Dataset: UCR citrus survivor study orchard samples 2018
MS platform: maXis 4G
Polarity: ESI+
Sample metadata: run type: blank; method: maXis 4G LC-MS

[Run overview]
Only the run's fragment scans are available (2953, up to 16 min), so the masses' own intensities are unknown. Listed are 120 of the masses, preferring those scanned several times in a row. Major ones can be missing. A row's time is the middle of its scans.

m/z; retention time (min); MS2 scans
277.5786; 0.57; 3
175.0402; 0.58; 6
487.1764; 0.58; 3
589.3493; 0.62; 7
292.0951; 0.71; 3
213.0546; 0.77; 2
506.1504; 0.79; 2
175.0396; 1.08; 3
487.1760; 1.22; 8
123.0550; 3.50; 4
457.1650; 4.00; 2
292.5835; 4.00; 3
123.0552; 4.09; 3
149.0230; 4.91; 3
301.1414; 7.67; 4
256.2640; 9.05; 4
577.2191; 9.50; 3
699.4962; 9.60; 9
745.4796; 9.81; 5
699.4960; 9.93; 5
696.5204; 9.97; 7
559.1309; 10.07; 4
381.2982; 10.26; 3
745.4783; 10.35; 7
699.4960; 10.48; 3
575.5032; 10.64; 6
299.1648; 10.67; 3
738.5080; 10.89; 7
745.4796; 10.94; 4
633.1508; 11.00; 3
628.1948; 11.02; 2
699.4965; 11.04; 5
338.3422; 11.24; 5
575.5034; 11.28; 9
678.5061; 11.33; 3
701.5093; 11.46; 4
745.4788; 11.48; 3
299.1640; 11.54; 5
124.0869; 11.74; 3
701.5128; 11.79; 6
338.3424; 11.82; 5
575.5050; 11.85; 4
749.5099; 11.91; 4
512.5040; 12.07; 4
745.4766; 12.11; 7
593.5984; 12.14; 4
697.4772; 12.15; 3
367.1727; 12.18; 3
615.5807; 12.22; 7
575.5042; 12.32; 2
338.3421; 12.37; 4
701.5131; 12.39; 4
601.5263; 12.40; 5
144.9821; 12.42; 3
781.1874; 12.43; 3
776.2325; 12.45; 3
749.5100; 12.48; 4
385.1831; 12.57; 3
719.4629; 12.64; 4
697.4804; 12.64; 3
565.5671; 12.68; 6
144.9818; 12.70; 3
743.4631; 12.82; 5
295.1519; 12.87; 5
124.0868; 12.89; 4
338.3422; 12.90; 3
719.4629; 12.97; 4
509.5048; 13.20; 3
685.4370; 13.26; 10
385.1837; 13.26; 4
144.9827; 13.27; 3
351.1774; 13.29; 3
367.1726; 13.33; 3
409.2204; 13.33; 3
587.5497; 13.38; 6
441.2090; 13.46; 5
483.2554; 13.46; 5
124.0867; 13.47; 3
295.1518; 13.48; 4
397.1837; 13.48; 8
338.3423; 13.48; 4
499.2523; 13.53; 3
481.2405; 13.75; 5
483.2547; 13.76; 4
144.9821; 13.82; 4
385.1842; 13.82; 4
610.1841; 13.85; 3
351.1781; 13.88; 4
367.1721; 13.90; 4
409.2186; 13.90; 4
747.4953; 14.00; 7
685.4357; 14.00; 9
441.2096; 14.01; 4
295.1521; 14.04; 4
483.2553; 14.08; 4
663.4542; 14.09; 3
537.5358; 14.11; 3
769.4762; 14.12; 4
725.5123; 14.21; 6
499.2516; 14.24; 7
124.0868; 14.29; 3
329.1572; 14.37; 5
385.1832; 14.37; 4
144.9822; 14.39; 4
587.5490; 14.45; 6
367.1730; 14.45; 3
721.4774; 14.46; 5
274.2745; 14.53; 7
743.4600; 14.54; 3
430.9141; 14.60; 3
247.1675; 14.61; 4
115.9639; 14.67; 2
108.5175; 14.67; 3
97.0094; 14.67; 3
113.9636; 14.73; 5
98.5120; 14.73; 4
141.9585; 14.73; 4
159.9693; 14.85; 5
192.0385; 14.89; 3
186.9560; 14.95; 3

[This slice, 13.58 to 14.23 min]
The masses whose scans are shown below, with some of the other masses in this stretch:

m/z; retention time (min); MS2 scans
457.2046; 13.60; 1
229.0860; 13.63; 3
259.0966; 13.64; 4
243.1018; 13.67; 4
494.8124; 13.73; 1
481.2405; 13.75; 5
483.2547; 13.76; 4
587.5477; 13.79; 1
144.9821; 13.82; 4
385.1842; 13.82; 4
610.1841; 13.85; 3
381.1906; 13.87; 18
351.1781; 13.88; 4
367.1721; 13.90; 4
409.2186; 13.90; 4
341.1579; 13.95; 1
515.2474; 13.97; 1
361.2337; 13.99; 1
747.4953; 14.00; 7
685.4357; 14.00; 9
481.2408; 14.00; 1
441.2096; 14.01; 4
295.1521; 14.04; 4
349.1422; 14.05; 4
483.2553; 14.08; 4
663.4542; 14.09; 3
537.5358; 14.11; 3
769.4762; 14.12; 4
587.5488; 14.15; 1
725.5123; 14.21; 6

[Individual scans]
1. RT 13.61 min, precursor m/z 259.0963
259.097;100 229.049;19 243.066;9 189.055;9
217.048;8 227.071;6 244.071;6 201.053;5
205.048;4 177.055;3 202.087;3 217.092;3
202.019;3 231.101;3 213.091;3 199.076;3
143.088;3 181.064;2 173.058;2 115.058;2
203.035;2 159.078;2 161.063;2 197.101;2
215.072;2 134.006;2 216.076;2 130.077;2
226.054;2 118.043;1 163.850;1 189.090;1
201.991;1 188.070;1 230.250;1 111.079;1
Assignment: Ion formula C15H15O4+; adduct and structure open.
Structure candidates for C15H14O4 [M+H]+, most likely first:
- 5-Methoxyseselin, COc1cc2c(c3oc(=O)ccc13)C=CC(C)(C)O2, p=0.09
- Alloxanthoxyletin, COc1cc2oc(=O)ccc2c2c1C=CC(C)(C)O2, p=0.06
- 5-methoxy-2,2-dimethylpyrano[3,2-h]chromen-9-one, COc1cc2ccc(=O)oc2c2c1C=CC(C)(C)O2, p=0.04
- none of these, p=0.81
Peak formulas, by exact mass:
- 177.055 C10H9O3+ loss of C5H6O
- 181.064 C13H9O+ loss of C2H6O3
- 189.055 C11H9O3+ loss of C4H6O
- 189.090 C12H13O2+ loss of C3H2O2
- 199.076 C13H11O2+ loss of C2H4O2
- 201.053 C12H9O3+ loss of C3H6O
- 203.035 C11H7O4+ loss of C4H8
- 213.091 C14H13O2+ loss of CH2O2
- 227.071 C14H11O3+ loss of CH4O
- 229.049 C13H9O4+ loss of C2H6
- 231.101 C14H15O3+ loss of CO
- 243.066 C14H11O4+ loss of CH4
- 259.097 C15H15O4+ (precursor)

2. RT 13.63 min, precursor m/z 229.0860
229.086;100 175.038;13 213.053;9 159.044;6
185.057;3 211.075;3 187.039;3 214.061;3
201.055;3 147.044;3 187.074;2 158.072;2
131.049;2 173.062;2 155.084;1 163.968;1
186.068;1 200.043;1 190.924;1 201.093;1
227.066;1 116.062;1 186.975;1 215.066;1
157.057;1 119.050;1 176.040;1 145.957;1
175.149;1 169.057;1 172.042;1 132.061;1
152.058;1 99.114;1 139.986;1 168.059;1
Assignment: Ion formula C14H13O3+; adduct and structure open.
Peak formulas, by exact mass:
- 131.049 C9H7O+ loss of C5H6O2
- 147.044 C9H7O2+ loss of C5H6O
- 158.072 C11H10O+•
- 159.044 C10H7O2+ loss of C4H6O
- 175.038 C10H7O3+ loss of C4H6
- 187.039 C11H7O3+ loss of C3H6
- 201.055 C12H9O3+ loss of C2H4
- 211.075 C14H11O2+ loss of H2O
- 213.053 C13H9O3+ loss of CH4
- 214.061 C13H10O3+•
- 229.086 C14H13O3+ (precursor)

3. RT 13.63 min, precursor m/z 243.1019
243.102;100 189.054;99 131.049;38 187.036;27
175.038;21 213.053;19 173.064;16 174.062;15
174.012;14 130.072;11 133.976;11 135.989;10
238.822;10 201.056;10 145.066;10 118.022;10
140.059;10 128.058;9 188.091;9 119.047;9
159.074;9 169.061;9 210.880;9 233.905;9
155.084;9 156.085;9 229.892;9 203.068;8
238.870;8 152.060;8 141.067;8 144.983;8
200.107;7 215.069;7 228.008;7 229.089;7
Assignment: Ion formula C15H15O3+; adduct and structure open. Class: Coumarins and derivatives.
Peak formulas, by exact mass:
- 131.049 C9H7O+ loss of C6H8O2
- 145.066 C10H9O+ loss of C5H6O2
- 175.038 C10H7O3+ loss of C5H8
- 189.054 C11H9O3+ loss of C4H6
- 215.069 C13H11O3+ loss of C2H4
- 243.102 C15H15O3+ (precursor)

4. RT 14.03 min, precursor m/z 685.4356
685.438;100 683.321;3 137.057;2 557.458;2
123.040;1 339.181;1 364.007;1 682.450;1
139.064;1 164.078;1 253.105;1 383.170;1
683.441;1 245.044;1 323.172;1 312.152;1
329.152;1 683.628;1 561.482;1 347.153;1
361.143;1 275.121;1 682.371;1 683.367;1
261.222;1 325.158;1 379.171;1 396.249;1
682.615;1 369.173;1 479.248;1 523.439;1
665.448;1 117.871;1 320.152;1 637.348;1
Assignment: Ion formula C42H63NaO4P+; adduct and structure open. Another ion of the same compound would help confirm this.

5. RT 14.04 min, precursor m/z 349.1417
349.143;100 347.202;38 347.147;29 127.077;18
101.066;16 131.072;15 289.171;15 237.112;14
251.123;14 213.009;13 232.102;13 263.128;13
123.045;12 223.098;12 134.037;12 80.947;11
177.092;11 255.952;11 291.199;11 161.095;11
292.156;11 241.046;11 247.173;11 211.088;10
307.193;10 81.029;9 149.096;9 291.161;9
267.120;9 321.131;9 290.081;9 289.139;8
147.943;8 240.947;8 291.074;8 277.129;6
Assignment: By mass alone: 149.096 C10H13O+, 123.045 C7H7O2+.

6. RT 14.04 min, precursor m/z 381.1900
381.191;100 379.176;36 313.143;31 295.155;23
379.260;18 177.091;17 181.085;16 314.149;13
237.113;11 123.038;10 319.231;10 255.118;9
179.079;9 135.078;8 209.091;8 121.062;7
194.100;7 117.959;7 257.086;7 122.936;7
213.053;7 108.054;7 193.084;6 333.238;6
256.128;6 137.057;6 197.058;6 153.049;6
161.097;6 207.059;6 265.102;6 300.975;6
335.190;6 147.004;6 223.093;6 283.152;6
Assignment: Best ion formula, uncertain: C20H29O7+. A better scan would help confirm this.

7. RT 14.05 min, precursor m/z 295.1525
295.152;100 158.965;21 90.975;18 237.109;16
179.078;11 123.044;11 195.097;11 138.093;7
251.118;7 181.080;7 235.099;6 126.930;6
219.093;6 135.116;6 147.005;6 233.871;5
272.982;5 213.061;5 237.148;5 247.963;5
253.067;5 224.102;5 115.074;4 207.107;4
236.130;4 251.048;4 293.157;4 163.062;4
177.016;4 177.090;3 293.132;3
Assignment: By mass alone: 135.116 C10H15+, 123.044 C7H7O2+.

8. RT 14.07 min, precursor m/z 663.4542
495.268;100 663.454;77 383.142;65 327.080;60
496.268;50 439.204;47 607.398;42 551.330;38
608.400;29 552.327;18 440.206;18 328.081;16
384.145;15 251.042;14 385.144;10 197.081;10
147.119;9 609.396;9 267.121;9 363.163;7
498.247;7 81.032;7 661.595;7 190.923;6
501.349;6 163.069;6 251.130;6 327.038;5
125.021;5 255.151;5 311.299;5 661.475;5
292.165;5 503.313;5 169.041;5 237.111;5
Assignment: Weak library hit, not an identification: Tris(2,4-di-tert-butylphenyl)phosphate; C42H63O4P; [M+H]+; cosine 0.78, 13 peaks.

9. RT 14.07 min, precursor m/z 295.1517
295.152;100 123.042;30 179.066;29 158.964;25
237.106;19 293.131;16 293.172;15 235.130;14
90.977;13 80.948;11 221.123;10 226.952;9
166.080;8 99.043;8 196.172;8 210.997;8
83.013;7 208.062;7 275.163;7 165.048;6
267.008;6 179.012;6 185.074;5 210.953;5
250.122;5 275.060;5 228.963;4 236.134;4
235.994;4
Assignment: Neutral losses: C2H4O2 to 235.130. By mass alone: 83.013 C4H3O2+.

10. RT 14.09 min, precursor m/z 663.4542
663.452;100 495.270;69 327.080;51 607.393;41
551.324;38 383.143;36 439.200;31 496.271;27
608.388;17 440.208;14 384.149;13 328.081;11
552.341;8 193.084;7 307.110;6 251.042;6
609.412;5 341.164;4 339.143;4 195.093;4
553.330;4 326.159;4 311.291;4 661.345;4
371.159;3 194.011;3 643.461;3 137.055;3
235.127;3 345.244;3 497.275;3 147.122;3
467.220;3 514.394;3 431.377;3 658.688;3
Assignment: Ion formula C42H64O4P+; adduct and structure open. A better scan would help confirm this.

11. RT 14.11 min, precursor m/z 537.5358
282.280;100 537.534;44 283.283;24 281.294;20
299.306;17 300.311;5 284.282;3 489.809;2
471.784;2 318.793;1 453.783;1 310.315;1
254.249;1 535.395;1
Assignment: [M+H]+ of C34H68N2O2; a weak lead is N-[2-(hexadecanoylamino)ethyl]hexadecanamide, CCCCCCCCCCCCCCCC(=O)NCCNC(=O)CCCCCCCCCCCCCCC or something close to it. Class: Fatty Acyls.
Peak formulas, by exact mass:
- 281.294 C18H37N2+
- 282.280 C18H36NO+
- 299.306 C18H39N2O+
- 537.534 C34H69N2O2+ (precursor)

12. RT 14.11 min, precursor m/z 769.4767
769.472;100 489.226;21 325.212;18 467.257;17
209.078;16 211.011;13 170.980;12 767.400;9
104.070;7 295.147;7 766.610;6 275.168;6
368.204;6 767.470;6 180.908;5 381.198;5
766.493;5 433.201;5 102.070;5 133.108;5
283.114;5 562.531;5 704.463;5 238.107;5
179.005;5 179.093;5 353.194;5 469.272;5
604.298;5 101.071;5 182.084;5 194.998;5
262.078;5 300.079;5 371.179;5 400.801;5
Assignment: By mass alone: 104.070 C4H10NO2+, 101.071 C4H9N2O+.

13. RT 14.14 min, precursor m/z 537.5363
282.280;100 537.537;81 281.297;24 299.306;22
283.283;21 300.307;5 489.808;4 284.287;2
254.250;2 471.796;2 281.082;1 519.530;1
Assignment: Best ion formula, uncertain: C34H69N2O2+. A better scan would help confirm this.
Structure candidates for C34H68N2O2 [M+H]+, most likely first:
- N-[2-(hexadecanoylamino)ethyl]hexadecanamide, CCCCCCCCCCCCCCCC(=O)NCCNC(=O)CCCCCCCCCCCCCCC, p=0.15
- 2-hexyl-N-[2-(2-hexyldecanoylamino)ethyl]decanamide, CCCCCCCCC(CCCCCC)C(=O)NCCNC(=O)C(CCCCCC)CCCCCCCC, p=0.03
- none of these, p=0.82
Peak formulas, by exact mass:
- 282.280 C18H36NO+
- 299.306 C18H39N2O+
- 537.537 C34H69N2O2+ (precursor)

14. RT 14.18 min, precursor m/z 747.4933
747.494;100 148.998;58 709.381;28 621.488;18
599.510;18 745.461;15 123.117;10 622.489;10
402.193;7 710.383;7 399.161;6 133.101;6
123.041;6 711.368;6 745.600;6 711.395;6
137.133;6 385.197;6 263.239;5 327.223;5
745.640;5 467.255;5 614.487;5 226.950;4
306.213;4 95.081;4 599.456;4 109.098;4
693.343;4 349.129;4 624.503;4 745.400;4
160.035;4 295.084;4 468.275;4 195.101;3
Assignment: Likely formula C41H73O8P ([M+Na]+, ion C41H73NaO8P+). Class: Glycerophospholipids.
Structure candidates for C41H73O8P [M+Na]+, most likely first:
- CCCCCC=CCC=CCC=CCC=CCCCC(=O)OC(COC(=O)CCCCCCCCCCCCCCC)COP(=O)(O)OCC, p=0.37
- CCC=CCC=CCC=CCC=CCCC(=O)OC(COC(=O)CCCCCCCCCCCCCCCCCCC)COP(=O)(O)OCC, p=0.13
- none of these, p=0.50
Peak formulas, by exact mass:
- 123.041 C5H8NaO2+
- 123.117 C9H15+
- 133.101 C10H13+
- 137.133 C10H17+
- 148.998 C2H7NaO4P+
- 195.101 C11H15O3+
- 747.494 C41H73NaO8P+ (precursor)

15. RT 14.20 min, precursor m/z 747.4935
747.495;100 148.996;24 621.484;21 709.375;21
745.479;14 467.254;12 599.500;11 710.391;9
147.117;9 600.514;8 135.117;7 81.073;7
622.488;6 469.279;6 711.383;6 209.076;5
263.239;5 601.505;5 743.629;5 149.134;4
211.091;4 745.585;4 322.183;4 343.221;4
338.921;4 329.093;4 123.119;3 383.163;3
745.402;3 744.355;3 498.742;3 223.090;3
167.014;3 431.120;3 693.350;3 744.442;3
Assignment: Likely formula C41H73O8P ([M+Na]+, ion C41H73NaO8P+).

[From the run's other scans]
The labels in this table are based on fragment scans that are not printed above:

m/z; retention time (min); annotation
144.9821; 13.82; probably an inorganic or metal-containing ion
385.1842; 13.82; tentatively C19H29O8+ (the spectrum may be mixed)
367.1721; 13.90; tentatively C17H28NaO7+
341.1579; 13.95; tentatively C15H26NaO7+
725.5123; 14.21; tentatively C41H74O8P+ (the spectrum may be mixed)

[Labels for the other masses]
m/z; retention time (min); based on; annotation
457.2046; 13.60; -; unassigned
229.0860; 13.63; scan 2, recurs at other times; C14H13O3+ (perhaps background, or a peak's tail)
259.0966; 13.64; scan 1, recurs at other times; C15H15O4+ (perhaps background, or a peak's tail)
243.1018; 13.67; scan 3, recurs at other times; C15H15O3+ (perhaps background, or a peak's tail)
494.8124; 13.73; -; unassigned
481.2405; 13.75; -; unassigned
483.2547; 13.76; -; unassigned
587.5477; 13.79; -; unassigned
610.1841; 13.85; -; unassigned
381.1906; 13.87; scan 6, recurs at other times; tentatively C20H29O7+ (perhaps background, or a peak's tail)
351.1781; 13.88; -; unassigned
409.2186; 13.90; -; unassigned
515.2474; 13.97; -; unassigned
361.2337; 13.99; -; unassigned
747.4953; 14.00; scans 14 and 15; probably C41H73O8P [M+Na]+
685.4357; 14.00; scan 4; probably C42H63NaO4P+
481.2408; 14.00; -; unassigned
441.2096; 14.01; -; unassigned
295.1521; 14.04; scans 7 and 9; unassigned
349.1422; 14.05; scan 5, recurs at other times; unassigned (perhaps background, or a peak's tail)
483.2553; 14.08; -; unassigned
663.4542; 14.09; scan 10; probably C42H64O4P+
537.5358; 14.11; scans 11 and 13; tentatively N-[2-(hexadecanoylamino)ethyl]hexadecanamide or an isomer, C34H68N2O2 [M+H]+, usually a lab contaminant
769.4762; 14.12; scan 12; unassigned
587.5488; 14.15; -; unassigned